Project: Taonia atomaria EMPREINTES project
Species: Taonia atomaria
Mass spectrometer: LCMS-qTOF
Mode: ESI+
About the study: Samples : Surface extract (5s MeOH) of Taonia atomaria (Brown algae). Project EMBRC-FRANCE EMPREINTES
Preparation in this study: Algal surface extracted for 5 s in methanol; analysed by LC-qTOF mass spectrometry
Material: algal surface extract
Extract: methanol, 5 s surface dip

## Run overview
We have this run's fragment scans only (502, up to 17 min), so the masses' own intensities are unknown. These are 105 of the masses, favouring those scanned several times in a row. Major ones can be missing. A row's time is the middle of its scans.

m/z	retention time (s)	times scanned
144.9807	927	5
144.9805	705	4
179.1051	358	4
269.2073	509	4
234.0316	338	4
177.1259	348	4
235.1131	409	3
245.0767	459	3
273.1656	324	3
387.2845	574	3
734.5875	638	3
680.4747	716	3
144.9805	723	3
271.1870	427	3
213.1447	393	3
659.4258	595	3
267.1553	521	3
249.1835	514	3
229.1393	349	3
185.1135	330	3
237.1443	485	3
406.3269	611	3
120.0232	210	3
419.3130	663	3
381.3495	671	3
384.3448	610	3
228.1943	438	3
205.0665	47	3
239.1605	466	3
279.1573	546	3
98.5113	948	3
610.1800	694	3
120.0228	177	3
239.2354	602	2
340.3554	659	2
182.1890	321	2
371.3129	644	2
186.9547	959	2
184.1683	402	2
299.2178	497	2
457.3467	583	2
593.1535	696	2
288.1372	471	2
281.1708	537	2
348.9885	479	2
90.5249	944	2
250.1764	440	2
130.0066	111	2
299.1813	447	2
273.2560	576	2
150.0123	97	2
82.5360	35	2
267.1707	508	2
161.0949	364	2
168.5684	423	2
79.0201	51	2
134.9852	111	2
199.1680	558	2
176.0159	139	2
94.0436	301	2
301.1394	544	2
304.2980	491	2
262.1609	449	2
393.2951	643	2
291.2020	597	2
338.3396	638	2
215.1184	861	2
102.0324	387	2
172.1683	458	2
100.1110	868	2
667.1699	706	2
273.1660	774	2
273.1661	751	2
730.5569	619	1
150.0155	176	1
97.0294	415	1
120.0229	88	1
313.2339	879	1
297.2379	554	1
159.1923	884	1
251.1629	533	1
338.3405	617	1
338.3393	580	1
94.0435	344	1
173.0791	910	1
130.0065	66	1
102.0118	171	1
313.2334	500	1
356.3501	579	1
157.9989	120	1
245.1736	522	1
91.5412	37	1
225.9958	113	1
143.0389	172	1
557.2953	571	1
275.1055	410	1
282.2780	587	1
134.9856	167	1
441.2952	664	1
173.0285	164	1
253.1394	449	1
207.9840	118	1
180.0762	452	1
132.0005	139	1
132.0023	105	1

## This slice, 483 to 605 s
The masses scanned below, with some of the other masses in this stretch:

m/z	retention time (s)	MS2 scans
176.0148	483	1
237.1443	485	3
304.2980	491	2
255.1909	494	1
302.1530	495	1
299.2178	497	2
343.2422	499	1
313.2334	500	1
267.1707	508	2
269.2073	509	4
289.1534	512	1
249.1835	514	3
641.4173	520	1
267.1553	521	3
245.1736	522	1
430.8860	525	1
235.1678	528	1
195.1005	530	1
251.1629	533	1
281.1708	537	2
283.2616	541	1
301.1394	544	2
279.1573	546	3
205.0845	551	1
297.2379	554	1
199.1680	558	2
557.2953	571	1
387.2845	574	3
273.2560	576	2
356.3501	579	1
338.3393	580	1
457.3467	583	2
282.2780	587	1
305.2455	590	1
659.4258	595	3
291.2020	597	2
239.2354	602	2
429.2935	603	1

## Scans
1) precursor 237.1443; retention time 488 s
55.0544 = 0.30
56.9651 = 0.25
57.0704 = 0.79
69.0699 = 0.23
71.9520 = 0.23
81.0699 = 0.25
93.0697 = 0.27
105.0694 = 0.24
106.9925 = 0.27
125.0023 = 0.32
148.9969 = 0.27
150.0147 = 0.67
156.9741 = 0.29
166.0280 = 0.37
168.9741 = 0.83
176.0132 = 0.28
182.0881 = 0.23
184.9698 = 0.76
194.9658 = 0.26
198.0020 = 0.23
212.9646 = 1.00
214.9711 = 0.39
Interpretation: Small ions: 81.0699 C6H9+, 69.0699 C5H9+, 57.0704 C4H9+, 55.0544 C4H7+. No confident formula. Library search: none.

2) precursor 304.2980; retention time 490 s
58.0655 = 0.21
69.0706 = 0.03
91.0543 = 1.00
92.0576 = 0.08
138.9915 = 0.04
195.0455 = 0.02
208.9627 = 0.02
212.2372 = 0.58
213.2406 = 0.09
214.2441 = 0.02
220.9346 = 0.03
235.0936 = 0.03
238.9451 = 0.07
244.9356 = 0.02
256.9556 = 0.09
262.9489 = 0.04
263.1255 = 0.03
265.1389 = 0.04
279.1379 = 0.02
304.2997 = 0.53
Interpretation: Ion formula C21H38N+; adduct and structure open. Class: Benzene and substituted derivatives. A better scan would help confirm this.
Assigned peaks: m/z 304.2997 C21H38N+ precursor; m/z 212.2372 C14H30N+ loss of C7H8; m/z 91.0543 C7H7+; m/z 58.0655 C3H8N+

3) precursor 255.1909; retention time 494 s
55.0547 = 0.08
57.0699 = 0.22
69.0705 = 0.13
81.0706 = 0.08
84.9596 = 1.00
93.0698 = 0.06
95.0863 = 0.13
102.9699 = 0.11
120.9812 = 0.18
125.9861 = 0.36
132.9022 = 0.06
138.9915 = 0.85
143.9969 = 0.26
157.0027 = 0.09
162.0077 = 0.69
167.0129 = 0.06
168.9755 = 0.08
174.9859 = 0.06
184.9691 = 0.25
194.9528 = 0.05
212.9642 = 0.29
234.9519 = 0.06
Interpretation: Small ions: 95.0863 C7H11+, 93.0698 C7H9+, 81.0706 C6H9+, 69.0705 C5H9+, 57.0699 C4H9+, 55.0547 C4H7+. No confident formula. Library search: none.

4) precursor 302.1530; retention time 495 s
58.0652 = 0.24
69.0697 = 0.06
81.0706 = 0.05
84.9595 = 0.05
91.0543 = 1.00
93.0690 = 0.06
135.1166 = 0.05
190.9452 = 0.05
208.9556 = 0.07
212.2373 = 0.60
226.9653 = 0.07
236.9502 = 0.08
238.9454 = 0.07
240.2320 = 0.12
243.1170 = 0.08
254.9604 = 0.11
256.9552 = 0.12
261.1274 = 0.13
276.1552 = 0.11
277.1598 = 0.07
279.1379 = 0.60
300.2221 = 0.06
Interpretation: Small ions: 135.1166 C10H15+, 91.0543 C7H7+, 81.0706 C6H9+, 69.0697 C5H9+, 58.0652 C3H8N+. No confident formula. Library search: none.

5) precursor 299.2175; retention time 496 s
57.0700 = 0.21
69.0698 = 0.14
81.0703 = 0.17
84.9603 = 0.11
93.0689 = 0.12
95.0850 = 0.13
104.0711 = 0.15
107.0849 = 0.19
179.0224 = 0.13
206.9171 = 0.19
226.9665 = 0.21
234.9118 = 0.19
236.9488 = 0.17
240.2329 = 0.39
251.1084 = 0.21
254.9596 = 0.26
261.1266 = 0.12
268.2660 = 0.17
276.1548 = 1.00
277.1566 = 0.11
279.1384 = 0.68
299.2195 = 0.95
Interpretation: Small ions: 81.0703 C6H9+, 69.0698 C5H9+, 57.0700 C4H9+. No confident formula. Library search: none.

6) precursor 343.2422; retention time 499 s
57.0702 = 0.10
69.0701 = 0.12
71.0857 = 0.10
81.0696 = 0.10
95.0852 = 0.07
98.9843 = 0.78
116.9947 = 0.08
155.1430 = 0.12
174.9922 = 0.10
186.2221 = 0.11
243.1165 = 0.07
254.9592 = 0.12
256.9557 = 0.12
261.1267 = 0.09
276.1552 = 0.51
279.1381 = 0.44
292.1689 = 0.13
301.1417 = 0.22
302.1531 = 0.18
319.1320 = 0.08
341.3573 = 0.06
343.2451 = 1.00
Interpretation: Small ions: 95.0852 C7H11+, 81.0696 C6H9+, 71.0857 C5H11+, 69.0701 C5H9+, 57.0702 C4H9+. No confident formula. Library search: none.

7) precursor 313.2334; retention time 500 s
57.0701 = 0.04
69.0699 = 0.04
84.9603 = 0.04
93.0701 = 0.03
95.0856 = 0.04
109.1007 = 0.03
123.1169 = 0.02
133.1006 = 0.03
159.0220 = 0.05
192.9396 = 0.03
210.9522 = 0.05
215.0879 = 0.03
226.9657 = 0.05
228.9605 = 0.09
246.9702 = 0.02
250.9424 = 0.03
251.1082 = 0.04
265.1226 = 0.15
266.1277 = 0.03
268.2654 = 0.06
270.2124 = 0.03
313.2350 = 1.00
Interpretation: Small ions: 123.1169 C9H15+, 95.0856 C7H11+, 93.0701 C7H9+, 69.0699 C5H9+, 57.0701 C4H9+. No confident formula. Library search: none.

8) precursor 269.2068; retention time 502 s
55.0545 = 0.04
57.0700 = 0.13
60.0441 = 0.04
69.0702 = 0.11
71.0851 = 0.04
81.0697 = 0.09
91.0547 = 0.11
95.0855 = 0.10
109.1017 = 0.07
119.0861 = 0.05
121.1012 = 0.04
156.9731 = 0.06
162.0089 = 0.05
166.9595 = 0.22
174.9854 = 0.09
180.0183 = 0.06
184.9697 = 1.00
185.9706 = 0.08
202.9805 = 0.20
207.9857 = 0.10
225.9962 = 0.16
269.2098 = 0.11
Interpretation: Small ions: 109.1017 C8H13+, 95.0855 C7H11+, 69.0702 C5H9+, 57.0700 C4H9+. No confident formula. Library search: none.

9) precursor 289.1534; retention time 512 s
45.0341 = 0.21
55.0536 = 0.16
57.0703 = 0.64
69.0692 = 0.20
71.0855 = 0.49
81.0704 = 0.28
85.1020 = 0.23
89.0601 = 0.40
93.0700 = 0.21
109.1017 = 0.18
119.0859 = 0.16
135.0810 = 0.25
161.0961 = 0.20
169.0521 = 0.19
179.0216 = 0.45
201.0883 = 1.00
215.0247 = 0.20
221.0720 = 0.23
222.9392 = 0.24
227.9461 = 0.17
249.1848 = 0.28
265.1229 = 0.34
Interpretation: Ion formula probably C12H27NaO4P+. Another ion of the same compound would help confirm this. Some main peaks are unassigned, so the spectrum may be mixed.

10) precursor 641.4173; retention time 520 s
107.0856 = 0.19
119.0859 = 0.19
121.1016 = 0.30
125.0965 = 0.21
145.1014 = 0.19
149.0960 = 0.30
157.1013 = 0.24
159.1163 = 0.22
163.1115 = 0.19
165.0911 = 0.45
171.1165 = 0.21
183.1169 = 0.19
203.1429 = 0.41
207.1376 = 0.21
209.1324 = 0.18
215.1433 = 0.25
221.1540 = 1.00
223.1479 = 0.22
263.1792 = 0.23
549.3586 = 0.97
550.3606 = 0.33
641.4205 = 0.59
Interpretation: Small ions: 157.1013 C12H13+, 145.1014 C11H13+, 121.1016 C9H13+, 119.0859 C9H11+, 107.0856 C8H11+. Ranked ion formulas (unconfirmed): C42H57O5+ 0.15. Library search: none.

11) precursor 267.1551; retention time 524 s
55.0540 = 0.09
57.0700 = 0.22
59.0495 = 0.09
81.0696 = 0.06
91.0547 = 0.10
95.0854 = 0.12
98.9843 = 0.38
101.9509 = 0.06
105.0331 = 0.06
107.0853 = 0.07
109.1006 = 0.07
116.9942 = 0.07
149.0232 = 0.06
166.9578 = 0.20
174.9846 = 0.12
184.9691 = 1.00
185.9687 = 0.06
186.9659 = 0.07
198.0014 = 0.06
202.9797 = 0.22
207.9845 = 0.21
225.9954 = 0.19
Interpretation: Ion formula C13H24NaO4+; adduct and structure open. Another ion of the same compound would help confirm this. Some main peaks are unassigned, so the spectrum may be mixed.

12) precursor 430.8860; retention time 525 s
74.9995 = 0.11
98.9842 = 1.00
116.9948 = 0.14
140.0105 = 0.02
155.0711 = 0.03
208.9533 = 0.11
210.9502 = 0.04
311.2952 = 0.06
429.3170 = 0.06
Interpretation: Reads as inorganic or metal-containing ion.

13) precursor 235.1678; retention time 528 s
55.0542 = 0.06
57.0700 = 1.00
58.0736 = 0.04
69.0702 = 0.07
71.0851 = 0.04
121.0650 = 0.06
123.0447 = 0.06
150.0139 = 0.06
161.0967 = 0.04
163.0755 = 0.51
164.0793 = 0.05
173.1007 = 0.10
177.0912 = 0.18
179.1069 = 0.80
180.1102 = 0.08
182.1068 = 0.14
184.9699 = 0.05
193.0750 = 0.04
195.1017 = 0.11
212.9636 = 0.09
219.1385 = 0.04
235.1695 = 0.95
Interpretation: Ion C15H23O2+, likely [M+H]+ of C15H22O2; structure open. A better scan would help confirm this.
Candidates for C15H22O2 [M+H]+, with the chance of each: Petasol, C=C(C)C1CC2(C)C(=CC1=O)CCC(O)C2C 0.39; 3,5-Ditert-butyl-4-hydroxybenzaldehyde, CC(C)(C)c1cc(C=O)cc(C(C)(C)C)c1O 0.21; 3,5-Di-tert-butylsalicylaldehyde, CC(C)(C)c1cc(C=O)c(O)c(C(C)(C)C)c1 0.07; not listed 0.33
Assigned peaks: m/z 235.1695 C15H23O2+ precursor; m/z 179.1069 C11H15O2+ loss of C4H8; m/z 177.0912 C11H13O2+ loss of C4H10; m/z 163.0755 C10H11O2+ loss of C5H12; m/z 161.0967 C11H13O+ loss of C4H10O; m/z 123.0447 C7H7O2+; m/z 121.0650 C8H9O+; m/z 71.0851 C5H11+; m/z 69.0702 C5H9+; m/z 57.0700 C4H9+; m/z 55.0542 C4H7+

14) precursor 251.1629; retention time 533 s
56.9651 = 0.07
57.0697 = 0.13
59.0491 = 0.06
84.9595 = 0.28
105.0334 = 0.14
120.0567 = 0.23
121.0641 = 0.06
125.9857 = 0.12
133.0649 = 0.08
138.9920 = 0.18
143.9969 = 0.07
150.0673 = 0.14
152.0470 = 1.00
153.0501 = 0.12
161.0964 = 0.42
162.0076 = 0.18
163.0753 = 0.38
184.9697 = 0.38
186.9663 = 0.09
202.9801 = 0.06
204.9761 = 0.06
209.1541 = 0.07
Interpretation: Ion C15H23O3+, likely [M+H]+ of C15H22O3; structure open.
Assigned peaks: m/z 209.1541 C13H21O2+ loss of C2H2O; m/z 163.0753 C10H11O2+ loss of C5H12O; m/z 161.0964 C11H13O+ loss of C4H10O2; m/z 133.0649 C9H9O+; m/z 121.0641 C8H9O+; m/z 105.0334 C7H5O+; m/z 59.0491 C3H7O+; m/z 57.0697 C4H9+

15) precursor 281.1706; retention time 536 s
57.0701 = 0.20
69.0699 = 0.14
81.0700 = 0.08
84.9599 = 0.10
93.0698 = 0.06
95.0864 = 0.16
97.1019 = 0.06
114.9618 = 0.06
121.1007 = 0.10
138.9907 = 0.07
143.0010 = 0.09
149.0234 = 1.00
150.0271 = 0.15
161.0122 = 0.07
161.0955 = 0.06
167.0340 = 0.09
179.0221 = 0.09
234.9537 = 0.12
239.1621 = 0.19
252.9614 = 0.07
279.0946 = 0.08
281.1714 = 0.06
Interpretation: Ion formula probably C14H26NaO4+. Another ion of the same compound would help confirm this.

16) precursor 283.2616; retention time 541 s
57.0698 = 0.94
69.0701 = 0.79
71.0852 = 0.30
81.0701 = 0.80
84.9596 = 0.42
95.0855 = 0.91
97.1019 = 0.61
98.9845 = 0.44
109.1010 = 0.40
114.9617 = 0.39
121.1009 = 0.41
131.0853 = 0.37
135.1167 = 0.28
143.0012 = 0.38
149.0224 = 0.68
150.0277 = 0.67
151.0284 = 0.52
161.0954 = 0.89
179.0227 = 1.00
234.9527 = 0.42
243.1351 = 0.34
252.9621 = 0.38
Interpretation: Ion formula probably C18H35O2+. Some main peaks are unassigned, so the spectrum may be mixed.

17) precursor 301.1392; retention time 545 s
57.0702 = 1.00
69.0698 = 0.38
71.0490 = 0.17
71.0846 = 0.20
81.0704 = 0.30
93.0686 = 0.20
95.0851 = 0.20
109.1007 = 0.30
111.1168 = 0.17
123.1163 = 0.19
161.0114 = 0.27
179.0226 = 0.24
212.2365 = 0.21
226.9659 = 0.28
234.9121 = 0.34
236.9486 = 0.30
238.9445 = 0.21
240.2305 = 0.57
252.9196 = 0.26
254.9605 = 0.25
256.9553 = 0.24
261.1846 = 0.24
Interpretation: Ion formula probably C16H22NaO4+. Some main peaks are unassigned, so the spectrum may be mixed.

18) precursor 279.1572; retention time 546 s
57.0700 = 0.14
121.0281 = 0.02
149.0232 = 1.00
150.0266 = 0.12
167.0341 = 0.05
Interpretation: [M+H]+ of C16H22O4; a weak lead is Dibutyl phthalate, CCCCOC(=O)c1ccccc1C(=O)OCCCC or something close to it. Class: Benzene and substituted derivatives.
Assigned peaks: m/z 167.0341 C8H7O4+; m/z 149.0232 C8H5O3+; m/z 57.0700 C4H9+

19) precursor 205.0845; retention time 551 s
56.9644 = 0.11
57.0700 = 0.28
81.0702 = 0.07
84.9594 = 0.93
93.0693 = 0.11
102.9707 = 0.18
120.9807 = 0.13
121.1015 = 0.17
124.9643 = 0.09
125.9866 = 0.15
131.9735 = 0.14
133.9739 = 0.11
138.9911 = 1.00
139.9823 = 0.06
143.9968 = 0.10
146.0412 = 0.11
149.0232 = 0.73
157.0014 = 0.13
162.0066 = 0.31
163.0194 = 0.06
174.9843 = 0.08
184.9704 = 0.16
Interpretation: Ion formula probably C12H13O3+. Some main peaks are unassigned, so the spectrum may be mixed.

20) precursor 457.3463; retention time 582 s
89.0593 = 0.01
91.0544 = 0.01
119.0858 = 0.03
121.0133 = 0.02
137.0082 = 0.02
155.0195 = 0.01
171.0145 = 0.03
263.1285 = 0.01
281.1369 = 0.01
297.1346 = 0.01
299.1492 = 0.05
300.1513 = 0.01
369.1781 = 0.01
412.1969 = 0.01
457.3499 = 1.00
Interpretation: Small ions: 119.0858 C9H11+, 91.0544 C7H7+, 89.0593 C4H9O2+. No confident formula. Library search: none.

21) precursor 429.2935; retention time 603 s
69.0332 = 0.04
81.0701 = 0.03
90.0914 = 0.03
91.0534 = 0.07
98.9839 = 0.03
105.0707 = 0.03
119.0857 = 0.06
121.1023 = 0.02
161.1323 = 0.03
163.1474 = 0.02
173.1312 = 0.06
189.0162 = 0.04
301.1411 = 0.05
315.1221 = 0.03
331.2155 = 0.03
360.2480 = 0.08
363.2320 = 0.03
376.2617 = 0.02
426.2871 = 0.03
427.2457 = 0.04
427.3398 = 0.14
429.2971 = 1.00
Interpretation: Ion C25H42NaO4+, likely [M+Na]+ of C25H42O4; structure open. Class: Prenol lipids. Another ion of the same compound would help confirm this.
Assigned peaks: m/z 429.2971 C25H42NaO4+ precursor; m/z 301.1411 C16H22NaO4+; m/z 189.0162 C8H6NaO4+; m/z 163.1474 C12H19+; m/z 161.1323 C12H17+; m/z 121.1023 C9H13+; m/z 119.0857 C9H11+; m/z 105.0707 C8H9+; m/z 91.0534 C7H7+; m/z 81.0701 C6H9+; m/z 69.0332 C4H5O+

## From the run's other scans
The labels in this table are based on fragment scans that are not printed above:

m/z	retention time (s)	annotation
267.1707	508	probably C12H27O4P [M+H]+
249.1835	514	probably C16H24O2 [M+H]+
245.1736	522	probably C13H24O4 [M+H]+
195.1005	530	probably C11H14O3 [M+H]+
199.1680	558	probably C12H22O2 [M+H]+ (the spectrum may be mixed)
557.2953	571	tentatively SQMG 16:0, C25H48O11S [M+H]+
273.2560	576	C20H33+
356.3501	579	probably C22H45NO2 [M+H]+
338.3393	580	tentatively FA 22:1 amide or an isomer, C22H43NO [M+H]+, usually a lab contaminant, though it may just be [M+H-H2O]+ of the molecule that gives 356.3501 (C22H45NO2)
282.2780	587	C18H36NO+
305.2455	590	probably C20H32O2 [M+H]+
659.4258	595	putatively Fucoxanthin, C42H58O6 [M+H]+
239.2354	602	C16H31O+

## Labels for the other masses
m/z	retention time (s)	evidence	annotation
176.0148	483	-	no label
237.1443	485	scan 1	no label
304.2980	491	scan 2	probably C21H38N+
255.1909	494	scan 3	no label
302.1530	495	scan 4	no label
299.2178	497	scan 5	no label
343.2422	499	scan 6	no label
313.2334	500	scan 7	no label
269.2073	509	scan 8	no label
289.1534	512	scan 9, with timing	probably [M+Na]+ of the molecule that gives 267.1707 (C12H27O4P)
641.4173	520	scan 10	no label
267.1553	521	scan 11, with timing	probably [M+Na]+ of the molecule that gives 245.1736 (C13H24O4)
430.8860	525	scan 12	probably an inorganic or metal-containing ion
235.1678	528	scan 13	probably C15H22O2 [M+H]+
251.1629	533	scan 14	probably C15H22O3 [M+H]+
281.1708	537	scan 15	tentatively C14H26NaO4+
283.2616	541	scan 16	tentatively C18H35O2+ (the spectrum may be mixed)
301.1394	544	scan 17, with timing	probably [M+Na]+ of the molecule that gives 279.1573 (tentatively Dibutyl phthalate or an isomer), usually a lab contaminant
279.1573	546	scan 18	tentatively Dibutyl phthalate or an isomer, C16H22O4 [M+H]+, usually a lab contaminant
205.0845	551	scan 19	tentatively C12H13O3+ (the spectrum may be mixed)
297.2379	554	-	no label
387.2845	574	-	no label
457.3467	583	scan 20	no label
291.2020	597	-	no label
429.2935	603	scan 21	probably C25H42O4 [M+Na]+

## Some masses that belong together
- At 508 s, 2 masses probably come from one molecule, C12H27O4P: 267.1707 [M+H]+ and 289.1534 [M+Na]+.
- At 522 s, 2 masses probably come from one molecule, C13H24O4: 245.1736 [M+H]+ and 267.1553 [M+Na]+.
- At 546 s, 2 masses probably come from one molecule, tentatively Dibutyl phthalate or an isomer (C16H22O4), usually a lab contaminant: 279.1573 [M+H]+ and 301.1394 [M+Na]+.